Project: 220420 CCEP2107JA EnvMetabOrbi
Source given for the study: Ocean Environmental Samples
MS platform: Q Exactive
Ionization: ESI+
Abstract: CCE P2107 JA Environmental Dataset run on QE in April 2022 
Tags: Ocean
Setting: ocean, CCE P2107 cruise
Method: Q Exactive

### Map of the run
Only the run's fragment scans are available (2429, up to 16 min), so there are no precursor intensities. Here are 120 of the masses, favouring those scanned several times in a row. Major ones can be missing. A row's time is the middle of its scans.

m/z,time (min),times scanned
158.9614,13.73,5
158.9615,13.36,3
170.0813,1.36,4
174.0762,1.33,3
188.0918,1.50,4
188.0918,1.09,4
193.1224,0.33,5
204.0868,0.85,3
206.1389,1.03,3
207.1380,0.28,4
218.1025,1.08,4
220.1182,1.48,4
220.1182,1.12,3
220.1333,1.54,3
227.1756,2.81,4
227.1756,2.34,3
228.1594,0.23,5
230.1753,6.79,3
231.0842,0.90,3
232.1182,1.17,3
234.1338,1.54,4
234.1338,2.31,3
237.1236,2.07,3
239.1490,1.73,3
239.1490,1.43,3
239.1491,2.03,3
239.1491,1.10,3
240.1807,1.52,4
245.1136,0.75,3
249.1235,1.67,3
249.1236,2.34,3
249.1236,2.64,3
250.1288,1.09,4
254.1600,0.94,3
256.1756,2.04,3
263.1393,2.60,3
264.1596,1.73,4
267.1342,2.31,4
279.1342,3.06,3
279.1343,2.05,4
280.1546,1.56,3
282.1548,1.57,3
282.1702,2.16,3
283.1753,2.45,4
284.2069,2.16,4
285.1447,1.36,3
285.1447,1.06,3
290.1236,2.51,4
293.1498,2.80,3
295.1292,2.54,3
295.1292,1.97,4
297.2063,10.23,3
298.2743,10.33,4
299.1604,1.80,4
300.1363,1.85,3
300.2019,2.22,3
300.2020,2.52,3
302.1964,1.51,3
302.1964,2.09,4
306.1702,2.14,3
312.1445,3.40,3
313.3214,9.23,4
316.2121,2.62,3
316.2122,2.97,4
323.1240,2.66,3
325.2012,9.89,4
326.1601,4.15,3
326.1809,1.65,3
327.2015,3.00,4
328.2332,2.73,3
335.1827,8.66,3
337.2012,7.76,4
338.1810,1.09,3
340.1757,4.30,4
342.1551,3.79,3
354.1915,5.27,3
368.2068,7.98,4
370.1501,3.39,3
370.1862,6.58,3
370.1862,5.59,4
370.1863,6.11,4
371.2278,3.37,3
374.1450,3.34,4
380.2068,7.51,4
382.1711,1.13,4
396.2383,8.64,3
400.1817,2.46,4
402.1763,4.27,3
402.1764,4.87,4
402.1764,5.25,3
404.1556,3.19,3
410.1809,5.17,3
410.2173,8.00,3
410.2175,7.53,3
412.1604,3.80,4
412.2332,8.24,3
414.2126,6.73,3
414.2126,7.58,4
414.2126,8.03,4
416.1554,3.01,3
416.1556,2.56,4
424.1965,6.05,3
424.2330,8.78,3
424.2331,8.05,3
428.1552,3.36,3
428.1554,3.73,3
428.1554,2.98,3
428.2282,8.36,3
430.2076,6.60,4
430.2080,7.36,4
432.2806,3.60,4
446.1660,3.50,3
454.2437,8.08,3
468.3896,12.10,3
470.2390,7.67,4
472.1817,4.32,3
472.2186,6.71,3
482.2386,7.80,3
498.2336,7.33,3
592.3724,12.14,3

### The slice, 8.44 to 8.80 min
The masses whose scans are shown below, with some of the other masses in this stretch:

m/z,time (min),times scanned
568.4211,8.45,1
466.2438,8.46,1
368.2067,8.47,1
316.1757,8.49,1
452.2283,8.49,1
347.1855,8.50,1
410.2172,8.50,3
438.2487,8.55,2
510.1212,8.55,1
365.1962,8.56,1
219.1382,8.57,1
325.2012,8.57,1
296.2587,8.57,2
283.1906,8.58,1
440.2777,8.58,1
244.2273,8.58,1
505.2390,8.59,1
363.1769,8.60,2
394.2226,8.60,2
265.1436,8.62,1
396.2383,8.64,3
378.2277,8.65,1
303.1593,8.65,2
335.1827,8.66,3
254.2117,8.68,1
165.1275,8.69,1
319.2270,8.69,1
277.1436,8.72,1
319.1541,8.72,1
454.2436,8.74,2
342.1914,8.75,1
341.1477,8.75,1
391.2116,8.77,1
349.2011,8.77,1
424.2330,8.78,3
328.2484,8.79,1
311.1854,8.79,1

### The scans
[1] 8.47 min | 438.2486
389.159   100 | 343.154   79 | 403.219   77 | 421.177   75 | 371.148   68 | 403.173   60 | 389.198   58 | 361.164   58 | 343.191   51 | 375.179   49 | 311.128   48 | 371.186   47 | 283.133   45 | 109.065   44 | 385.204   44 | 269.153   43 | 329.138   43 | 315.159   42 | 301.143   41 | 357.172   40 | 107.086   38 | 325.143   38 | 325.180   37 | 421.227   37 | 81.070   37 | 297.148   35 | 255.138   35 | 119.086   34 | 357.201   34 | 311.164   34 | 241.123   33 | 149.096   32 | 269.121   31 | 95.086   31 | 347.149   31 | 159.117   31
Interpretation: Likely formula C23H32O7 ([M+NH4]+, ion C23H36NO7+).

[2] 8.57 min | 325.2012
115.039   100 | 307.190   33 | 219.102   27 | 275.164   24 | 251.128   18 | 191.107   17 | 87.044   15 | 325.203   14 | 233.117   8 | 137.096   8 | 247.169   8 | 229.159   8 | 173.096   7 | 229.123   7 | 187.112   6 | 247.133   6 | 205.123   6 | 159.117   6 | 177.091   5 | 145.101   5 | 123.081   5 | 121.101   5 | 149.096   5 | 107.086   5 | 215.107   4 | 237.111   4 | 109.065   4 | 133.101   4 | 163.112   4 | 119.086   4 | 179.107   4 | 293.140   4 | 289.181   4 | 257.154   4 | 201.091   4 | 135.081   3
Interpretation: Composition C18H29O5+; not identified further. (p = 0.99).
Annotated peaks: 87.044 = C4H7O2+; 107.086 = C8H11+; 109.065 = C7H9O+; 115.039 = C5H7O3+; 121.101 = C9H13+; 123.081 = C8H11O+; 133.101 = C10H13+; 137.096 = C9H13O+; 145.101 = C11H13+; 149.096 = C10H13O+; 159.117 = C12H15+; 163.112 = C11H15O+; 173.096 = C12H13O+; 177.091 = C11H13O2+; 191.107 = C12H15O2+; 205.123 = C13H17O2+; 229.123 = C15H17O2+; 229.159 = C16H21O+; 237.111 = C13H17O4+ (loss of C5H12O); 247.133 = C15H19O3+; 247.169 = C16H23O2+ (loss of C2H6O3); 251.128 = C14H19O4+ (loss of C4H10O); 275.164 = C17H23O3+; 307.190 = C18H27O4+ (loss of H2O); 325.203 = C18H29O5+ (precursor)

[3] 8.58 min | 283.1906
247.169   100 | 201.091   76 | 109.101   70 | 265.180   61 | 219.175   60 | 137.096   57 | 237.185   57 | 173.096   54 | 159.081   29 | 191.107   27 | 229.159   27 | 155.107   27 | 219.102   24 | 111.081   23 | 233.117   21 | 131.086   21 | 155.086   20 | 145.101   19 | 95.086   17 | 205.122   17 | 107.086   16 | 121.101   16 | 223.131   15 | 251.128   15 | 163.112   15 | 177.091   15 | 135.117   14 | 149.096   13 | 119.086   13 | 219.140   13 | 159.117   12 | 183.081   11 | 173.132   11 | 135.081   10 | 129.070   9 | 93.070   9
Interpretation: Composition C16H27O4+; not identified further. (p = 1.00).
Annotated peaks: 93.070 = C7H9+; 95.086 = C7H11+; 107.086 = C8H11+; 109.101 = C8H13+; 111.081 = C7H11O+; 119.086 = C9H11+; 121.101 = C9H13+; 129.070 = C10H9+; 131.086 = C10H11+; 135.081 = C9H11O+; 135.117 = C10H15+; 137.096 = C9H13O+; 145.101 = C11H13+; 149.096 = C10H13O+; 155.086 = C12H11+; 155.107 = C9H15O2+; 163.112 = C11H15O+; 173.132 = C13H17+; 205.122 = C13H17O2+; 219.175 = C15H23O+ (loss of CH2O2 + H2O); 229.159 = C16H21O+ (loss of 3 H2O); 237.185 = C15H25O2+ (loss of CH2O2); 247.169 = C16H23O2+ (loss of 2 H2O); 265.180 = C16H25O3+ (loss of H2O)

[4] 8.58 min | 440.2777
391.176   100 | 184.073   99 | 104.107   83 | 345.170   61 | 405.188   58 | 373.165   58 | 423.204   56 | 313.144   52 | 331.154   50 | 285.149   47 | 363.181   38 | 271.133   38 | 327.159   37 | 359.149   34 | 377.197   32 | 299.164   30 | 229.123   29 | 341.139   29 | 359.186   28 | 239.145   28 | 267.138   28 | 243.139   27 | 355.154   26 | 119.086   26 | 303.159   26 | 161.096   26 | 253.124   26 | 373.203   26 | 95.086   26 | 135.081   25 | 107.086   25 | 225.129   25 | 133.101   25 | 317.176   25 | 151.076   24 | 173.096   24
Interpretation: lysophosphatidylcholine; LPC 12:0; C20H42NO7P; [M+H]+.
Annotated peaks: 95.086 = C7H11+; 104.107 = C5H14NO+; 107.086 = C8H11+; 119.086 = C9H11+; 133.101 = C10H13+; 135.081 = C9H11O+; 151.076 = C9H11O2+; 161.096 = C11H13O+; 173.096 = C12H13O+; 184.073 = C5H15NO4P+; 229.123 = C15H17O2+

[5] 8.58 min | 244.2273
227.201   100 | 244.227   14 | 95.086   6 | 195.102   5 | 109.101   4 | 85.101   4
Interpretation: Composition C14H30NO2+; not identified further. (p = 1.00).
Annotated peaks: 95.086 = C7H11+; 227.201 = C14H27O2+ (loss of NH3); 244.227 = C14H30NO2+ (precursor)

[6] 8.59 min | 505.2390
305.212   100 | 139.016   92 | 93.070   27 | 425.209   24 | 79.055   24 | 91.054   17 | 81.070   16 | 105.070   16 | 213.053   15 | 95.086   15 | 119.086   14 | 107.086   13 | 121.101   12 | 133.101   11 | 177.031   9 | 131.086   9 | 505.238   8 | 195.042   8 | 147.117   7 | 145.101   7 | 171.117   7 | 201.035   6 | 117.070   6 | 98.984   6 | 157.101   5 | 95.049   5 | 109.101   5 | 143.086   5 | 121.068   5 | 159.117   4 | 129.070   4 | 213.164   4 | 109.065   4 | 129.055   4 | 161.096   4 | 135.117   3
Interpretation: Ion formula probably C25H38NaO9+. Another ion of the same compound would help confirm this. (p = 0.71).
Annotated peaks: 79.055 = C6H7+; 81.070 = C6H9+; 91.054 = C7H7+; 93.070 = C7H9+; 95.049 = C6H7O+; 95.086 = C7H11+; 105.070 = C8H9+; 107.086 = C8H11+; 109.101 = C8H13+; 117.070 = C9H9+; 119.086 = C9H11+; 121.101 = C9H13+; 129.070 = C10H9+; 131.086 = C10H11+; 133.101 = C10H13+; 143.086 = C11H11+; 145.101 = C11H13+; 147.117 = C11H15+; 157.101 = C12H13+; 159.117 = C12H15+; 171.117 = C13H15+; 195.042 = C11H8NaO2+; 213.053 = C11H10NaO3+; 305.212 = C19H29O3+; 505.238 = C25H38NaO9+ (precursor)

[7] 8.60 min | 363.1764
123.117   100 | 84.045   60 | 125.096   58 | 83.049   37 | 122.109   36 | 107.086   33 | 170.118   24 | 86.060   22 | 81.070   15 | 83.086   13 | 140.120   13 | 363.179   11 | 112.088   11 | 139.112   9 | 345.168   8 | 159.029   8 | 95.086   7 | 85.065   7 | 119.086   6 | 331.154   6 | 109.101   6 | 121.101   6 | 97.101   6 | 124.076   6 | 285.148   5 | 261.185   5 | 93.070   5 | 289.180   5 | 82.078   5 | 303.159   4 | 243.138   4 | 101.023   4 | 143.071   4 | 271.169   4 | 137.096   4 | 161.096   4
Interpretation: Level 4: C15H27N2O8+.
Annotated peaks: 81.070 = C6H9+; 83.049 = C5H7O+; 83.086 = C6H11+; 84.045 = C4H6NO+; 85.065 = C5H9O+; 86.060 = C4H8NO+; 93.070 = C7H9+; 95.086 = C7H11+; 97.101 = C7H13+; 101.023 = C4H5O3+; 107.086 = C8H11+; 109.101 = C8H13+; 119.086 = C9H11+; 121.101 = C9H13+; 123.117 = C9H15+; 124.076 = C7H10NO+; 125.096 = C8H13O+; 139.112 = C9H15O+; 159.029 = C6H7O5+; 170.118 = C9H16NO2+; 363.179 = C15H27N2O8+ (precursor)

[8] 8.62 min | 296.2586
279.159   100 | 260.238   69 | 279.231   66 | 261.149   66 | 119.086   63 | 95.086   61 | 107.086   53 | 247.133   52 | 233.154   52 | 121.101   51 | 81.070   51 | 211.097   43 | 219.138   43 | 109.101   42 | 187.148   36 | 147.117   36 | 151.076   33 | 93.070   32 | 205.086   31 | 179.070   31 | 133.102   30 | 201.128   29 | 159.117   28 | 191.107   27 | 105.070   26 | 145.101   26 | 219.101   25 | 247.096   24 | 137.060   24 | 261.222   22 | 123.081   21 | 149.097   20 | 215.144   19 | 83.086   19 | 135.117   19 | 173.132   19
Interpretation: Ion formula probably C18H34NO2+.

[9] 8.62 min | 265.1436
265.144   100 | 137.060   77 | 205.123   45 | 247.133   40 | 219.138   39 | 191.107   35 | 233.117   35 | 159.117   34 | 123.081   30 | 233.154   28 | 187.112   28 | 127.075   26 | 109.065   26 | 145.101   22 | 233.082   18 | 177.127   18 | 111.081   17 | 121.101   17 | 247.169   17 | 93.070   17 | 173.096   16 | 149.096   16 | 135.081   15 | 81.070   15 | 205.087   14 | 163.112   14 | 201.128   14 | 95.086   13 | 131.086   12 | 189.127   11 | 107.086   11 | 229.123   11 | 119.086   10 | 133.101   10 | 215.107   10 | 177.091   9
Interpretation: Composition C15H21O4+; not identified further. (p = 1.00).
Annotated peaks: 81.070 = C6H9+; 93.070 = C7H9+; 95.086 = C7H11+; 107.086 = C8H11+; 109.065 = C7H9O+; 111.081 = C7H11O+; 119.086 = C9H11+; 121.101 = C9H13+; 123.081 = C8H11O+; 127.075 = C7H11O2+; 131.086 = C10H11+; 133.101 = C10H13+; 135.081 = C9H11O+; 137.060 = C8H9O2+; 145.101 = C11H13+; 149.096 = C10H13O+; 159.117 = C12H15+; 163.112 = C11H15O+; 173.096 = C12H13O+ (loss of C3H8O3); 177.091 = C11H13O2+ (loss of C4H8O2); 177.127 = C12H17O+ (loss of C3H4O3); 187.112 = C13H15O+ (loss of C2H6O3); 189.127 = C13H17O+ (loss of C2H4O3); 191.107 = C12H15O2+ (loss of C3H6O2); 201.128 = C14H17O+ (loss of CH2O2 + H2O); 205.087 = C12H13O3+ (loss of C3H8O); 205.123 = C13H17O2+ (loss of C2H4O2); 215.107 = C14H15O2+; 219.138 = C14H19O2+ (loss of CH2O2); 229.123 = C15H17O2+ (loss of 2 H2O); 233.117 = C14H17O3+ (loss of CH4O); 247.133 = C15H19O3+ (loss of H2O); 265.144 = C15H21O4+ (precursor)

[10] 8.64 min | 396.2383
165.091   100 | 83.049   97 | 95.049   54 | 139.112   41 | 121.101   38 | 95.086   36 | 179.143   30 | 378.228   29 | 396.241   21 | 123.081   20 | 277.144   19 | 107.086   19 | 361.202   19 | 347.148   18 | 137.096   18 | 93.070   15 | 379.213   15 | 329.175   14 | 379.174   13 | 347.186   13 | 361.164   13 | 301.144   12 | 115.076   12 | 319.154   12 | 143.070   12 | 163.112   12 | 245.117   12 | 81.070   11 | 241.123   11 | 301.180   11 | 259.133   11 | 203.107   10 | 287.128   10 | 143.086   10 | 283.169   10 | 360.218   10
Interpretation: Composition C21H34NO6+; not identified further. (p = 1.00).
Annotated peaks: 81.070 = C6H9+; 83.049 = C5H7O+; 93.070 = C7H9+; 95.049 = C6H7O+; 95.086 = C7H11+; 107.086 = C8H11+; 115.076 = C6H11O2+; 121.101 = C9H13+; 123.081 = C8H11O+; 137.096 = C9H13O+; 139.112 = C9H15O+; 143.070 = C7H11O3+; 143.086 = C11H11+; 163.112 = C11H15O+; 165.091 = C10H13O2+; 179.143 = C12H19O+; 203.107 = C13H15O2+; 277.144 = C16H21O4+; 283.169 = C19H23O2+; 301.144 = C18H21O4+; 301.180 = C19H25O3+; 319.154 = C18H23O5+; 329.175 = C20H25O4+; 347.186 = C20H27O5+; 360.218 = C21H30NO4+ (loss of 2 H2O); 361.202 = C21H29O5+ (loss of H2O + NH3); 378.228 = C21H32NO5+ (loss of H2O); 379.213 = C21H31O6+ (loss of NH3); 396.241 = C21H34NO6+ (precursor)

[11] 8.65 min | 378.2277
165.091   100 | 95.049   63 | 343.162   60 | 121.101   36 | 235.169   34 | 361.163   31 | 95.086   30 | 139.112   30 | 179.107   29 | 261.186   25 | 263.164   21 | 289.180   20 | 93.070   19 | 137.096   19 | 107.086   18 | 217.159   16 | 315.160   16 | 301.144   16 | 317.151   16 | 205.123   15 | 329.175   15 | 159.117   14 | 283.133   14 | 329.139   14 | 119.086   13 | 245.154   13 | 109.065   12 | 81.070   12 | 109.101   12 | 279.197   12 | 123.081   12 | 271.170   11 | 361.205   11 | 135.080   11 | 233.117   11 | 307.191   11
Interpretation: Composition C21H32NO5+; not identified further. (p = 0.91).
Annotated peaks: 81.070 = C6H9+; 93.070 = C7H9+; 95.049 = C6H7O+; 95.086 = C7H11+; 107.086 = C8H11+; 109.065 = C7H9O+; 109.101 = C8H13+; 119.086 = C9H11+; 121.101 = C9H13+; 123.081 = C8H11O+; 135.080 = C9H11O+; 137.096 = C9H13O+; 139.112 = C9H15O+; 159.117 = C12H15+; 165.091 = C10H13O2+; 179.107 = C11H15O2+; 205.123 = C13H17O2+; 217.159 = C15H21O+; 233.117 = C14H17O3+; 235.169 = C15H23O2+; 245.154 = C16H21O2+; 261.186 = C17H25O2+; 263.164 = C16H23O3+; 271.170 = C18H23O2+; 279.197 = C17H27O3+ (loss of C4H5NO2); 283.133 = C18H19O3+; 289.180 = C18H25O3+ (loss of C3H7NO2); 301.144 = C18H21O4+; 307.191 = C18H27O4+ (loss of C3H5NO); 315.160 = C19H23O4+; 329.175 = C20H25O4+

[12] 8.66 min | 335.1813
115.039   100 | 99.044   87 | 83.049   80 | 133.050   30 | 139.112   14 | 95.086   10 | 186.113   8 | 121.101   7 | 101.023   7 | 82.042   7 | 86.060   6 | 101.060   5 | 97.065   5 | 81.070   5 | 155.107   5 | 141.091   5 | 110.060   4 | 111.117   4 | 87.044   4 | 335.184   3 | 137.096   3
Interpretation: Formula C14H26N2O7 ([M+H]+), rings plus double bonds: 3. No structure assigned.
Annotated peaks: 81.070 = C6H9+; 83.049 = C5H7O+; 86.060 = C4H8NO+; 95.086 = C7H11+; 97.065 = C6H9O+; 99.044 = C5H7O2+; 101.023 = C4H5O3+; 101.060 = C5H9O2+; 110.060 = C6H8NO+; 111.117 = C8H15+; 115.039 = C5H7O3+; 121.101 = C9H13+; 133.050 = C5H9O4+; 139.112 = C9H15O+; 141.091 = C8H13O2+; 155.107 = C9H15O2+; 186.113 = C9H16NO3+; 335.184 = C14H27N2O7+ (precursor)

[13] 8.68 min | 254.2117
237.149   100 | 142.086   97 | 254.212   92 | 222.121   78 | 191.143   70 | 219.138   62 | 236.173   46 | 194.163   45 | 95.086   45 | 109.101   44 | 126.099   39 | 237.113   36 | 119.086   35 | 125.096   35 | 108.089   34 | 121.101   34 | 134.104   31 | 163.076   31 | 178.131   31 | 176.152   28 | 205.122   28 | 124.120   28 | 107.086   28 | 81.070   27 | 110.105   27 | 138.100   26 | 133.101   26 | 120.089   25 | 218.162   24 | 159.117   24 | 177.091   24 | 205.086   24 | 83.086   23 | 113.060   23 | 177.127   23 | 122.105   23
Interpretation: Composition C15H28NO2+; not identified further. A better scan would help confirm this.

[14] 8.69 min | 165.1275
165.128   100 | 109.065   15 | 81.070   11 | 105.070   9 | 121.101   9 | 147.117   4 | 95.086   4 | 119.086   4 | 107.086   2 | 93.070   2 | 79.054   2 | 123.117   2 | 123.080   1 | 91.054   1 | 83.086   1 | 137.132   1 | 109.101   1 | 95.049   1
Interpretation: Composition C11H17O+; not identified further. (p = 1.00).
Annotated peaks: 79.054 = C6H7+ (loss of C5H10O); 81.070 = C6H9+ (loss of C5H8O); 83.086 = C6H11+ (loss of C5H6O); 91.054 = C7H7+ (loss of C4H10O); 93.070 = C7H9+ (loss of C4H8O); 95.049 = C6H7O+ (loss of C5H10); 95.086 = C7H11+ (loss of C4H6O); 105.070 = C8H9+ (loss of C3H8O); 107.086 = C8H11+ (loss of C3H6O); 109.065 = C7H9O+ (loss of C4H8); 109.101 = C8H13+ (loss of C3H4O); 119.086 = C9H11+ (loss of C2H6O); 121.101 = C9H13+ (loss of C2H4O); 123.080 = C8H11O+ (loss of C3H6); 123.117 = C9H15+ (loss of C2H2O); 137.132 = C10H17+ (loss of CO); 147.117 = C11H15+ (loss of H2O); 165.128 = C11H17O+ (precursor)

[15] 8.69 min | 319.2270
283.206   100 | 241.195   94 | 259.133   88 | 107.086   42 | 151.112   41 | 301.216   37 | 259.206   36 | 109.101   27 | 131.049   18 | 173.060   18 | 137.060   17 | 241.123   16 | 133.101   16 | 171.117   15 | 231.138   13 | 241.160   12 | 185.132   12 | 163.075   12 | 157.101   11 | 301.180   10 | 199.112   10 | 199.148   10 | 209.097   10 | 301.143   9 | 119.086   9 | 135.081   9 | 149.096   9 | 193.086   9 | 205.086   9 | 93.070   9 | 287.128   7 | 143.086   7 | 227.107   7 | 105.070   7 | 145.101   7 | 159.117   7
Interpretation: Composition C20H31O3+; not identified further. (p = 1.00).
Annotated peaks: 93.070 = C7H9+; 105.070 = C8H9+; 107.086 = C8H11+; 109.101 = C8H13+; 119.086 = C9H11+; 131.049 = C9H7O+; 133.101 = C10H13+; 135.081 = C9H11O+; 137.060 = C8H9O2+; 143.086 = C11H11+; 145.101 = C11H13+; 149.096 = C10H13O+; 151.112 = C10H15O+; 157.101 = C12H13+; 159.117 = C12H15+; 163.075 = C10H11O2+; 171.117 = C13H15+; 173.060 = C11H9O2+; 185.132 = C14H17+; 193.086 = C11H13O3+; 199.148 = C15H19+; 205.086 = C12H13O3+; 231.138 = C15H19O2+ (loss of C5H12O); 241.160 = C17H21O+; 241.195 = C18H25+ (loss of C2H6O3); 259.206 = C18H27O+ (loss of C2H4O2); 283.206 = C20H27O+ (loss of 2 H2O); 301.216 = C20H29O2+ (loss of H2O)

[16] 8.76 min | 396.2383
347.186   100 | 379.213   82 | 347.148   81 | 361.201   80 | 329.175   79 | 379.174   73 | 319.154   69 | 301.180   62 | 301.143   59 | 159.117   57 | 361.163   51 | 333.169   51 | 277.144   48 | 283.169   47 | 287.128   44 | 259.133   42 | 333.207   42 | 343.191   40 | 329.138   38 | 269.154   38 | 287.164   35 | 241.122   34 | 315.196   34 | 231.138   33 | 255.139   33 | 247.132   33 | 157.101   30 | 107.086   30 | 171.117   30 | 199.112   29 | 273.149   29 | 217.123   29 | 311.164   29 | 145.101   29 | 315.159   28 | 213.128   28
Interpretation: Likely formula C21H30O6 ([M+NH4]+, ion C21H34NO6+). (p = 0.95).
Annotated peaks: 107.086 = C8H11+; 145.101 = C11H13+; 157.101 = C12H13+; 159.117 = C12H15+; 171.117 = C13H15+; 199.112 = C14H15O+; 213.128 = C15H17O+; 217.123 = C14H17O2+; 231.138 = C15H19O2+; 247.132 = C15H19O3+; 269.154 = C18H21O2+; 277.144 = C16H21O4+; 283.169 = C19H23O2+; 287.164 = C18H23O3+; 301.143 = C18H21O4+; 301.180 = C19H25O3+; 311.164 = C20H23O3+; 315.159 = C19H23O4+; 315.196 = C20H27O3+; 319.154 = C18H23O5+; 329.175 = C20H25O4+; 333.169 = C19H25O5+; 333.207 = C20H29O4+ (loss of CH5NO2); 343.191 = C21H27O4+ (loss of 2 H2O + NH3); 347.186 = C20H27O5+; 361.201 = C21H29O5+ (loss of H2O + NH3); 379.213 = C21H31O6+ (loss of NH3)

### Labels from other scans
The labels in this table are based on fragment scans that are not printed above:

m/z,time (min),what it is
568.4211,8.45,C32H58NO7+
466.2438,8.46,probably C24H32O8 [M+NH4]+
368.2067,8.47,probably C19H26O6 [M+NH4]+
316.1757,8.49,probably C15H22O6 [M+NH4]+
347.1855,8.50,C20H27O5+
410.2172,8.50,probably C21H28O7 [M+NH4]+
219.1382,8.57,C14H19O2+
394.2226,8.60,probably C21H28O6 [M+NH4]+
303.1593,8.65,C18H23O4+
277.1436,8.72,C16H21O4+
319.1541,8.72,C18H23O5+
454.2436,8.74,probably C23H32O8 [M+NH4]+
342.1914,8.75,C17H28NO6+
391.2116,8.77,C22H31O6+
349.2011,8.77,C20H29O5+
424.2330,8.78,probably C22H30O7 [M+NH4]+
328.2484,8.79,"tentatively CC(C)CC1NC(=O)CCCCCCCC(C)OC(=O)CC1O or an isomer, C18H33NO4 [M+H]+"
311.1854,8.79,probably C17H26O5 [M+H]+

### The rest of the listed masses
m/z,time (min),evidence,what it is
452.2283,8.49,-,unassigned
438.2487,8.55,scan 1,probably C23H32O7 [M+NH4]+
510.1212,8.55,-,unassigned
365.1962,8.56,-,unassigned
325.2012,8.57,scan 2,C18H29O5+
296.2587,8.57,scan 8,tentatively C18H34NO2+
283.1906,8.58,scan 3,C16H27O4+
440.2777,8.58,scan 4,"LPC 12:0, C20H42NO7P [M+H]+"
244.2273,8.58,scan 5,C14H30NO2+
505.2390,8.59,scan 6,tentatively C25H38NaO9+
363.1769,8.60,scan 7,C15H27N2O8+
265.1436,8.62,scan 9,C15H21O4+
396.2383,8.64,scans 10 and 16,probably C21H30O6 [M+NH4]+
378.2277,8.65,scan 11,C21H32NO5+
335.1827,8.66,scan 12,probably C14H26N2O7 [M+H]+
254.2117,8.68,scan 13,probably C15H28NO2+
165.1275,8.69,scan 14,C11H17O+
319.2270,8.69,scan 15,C20H31O3+
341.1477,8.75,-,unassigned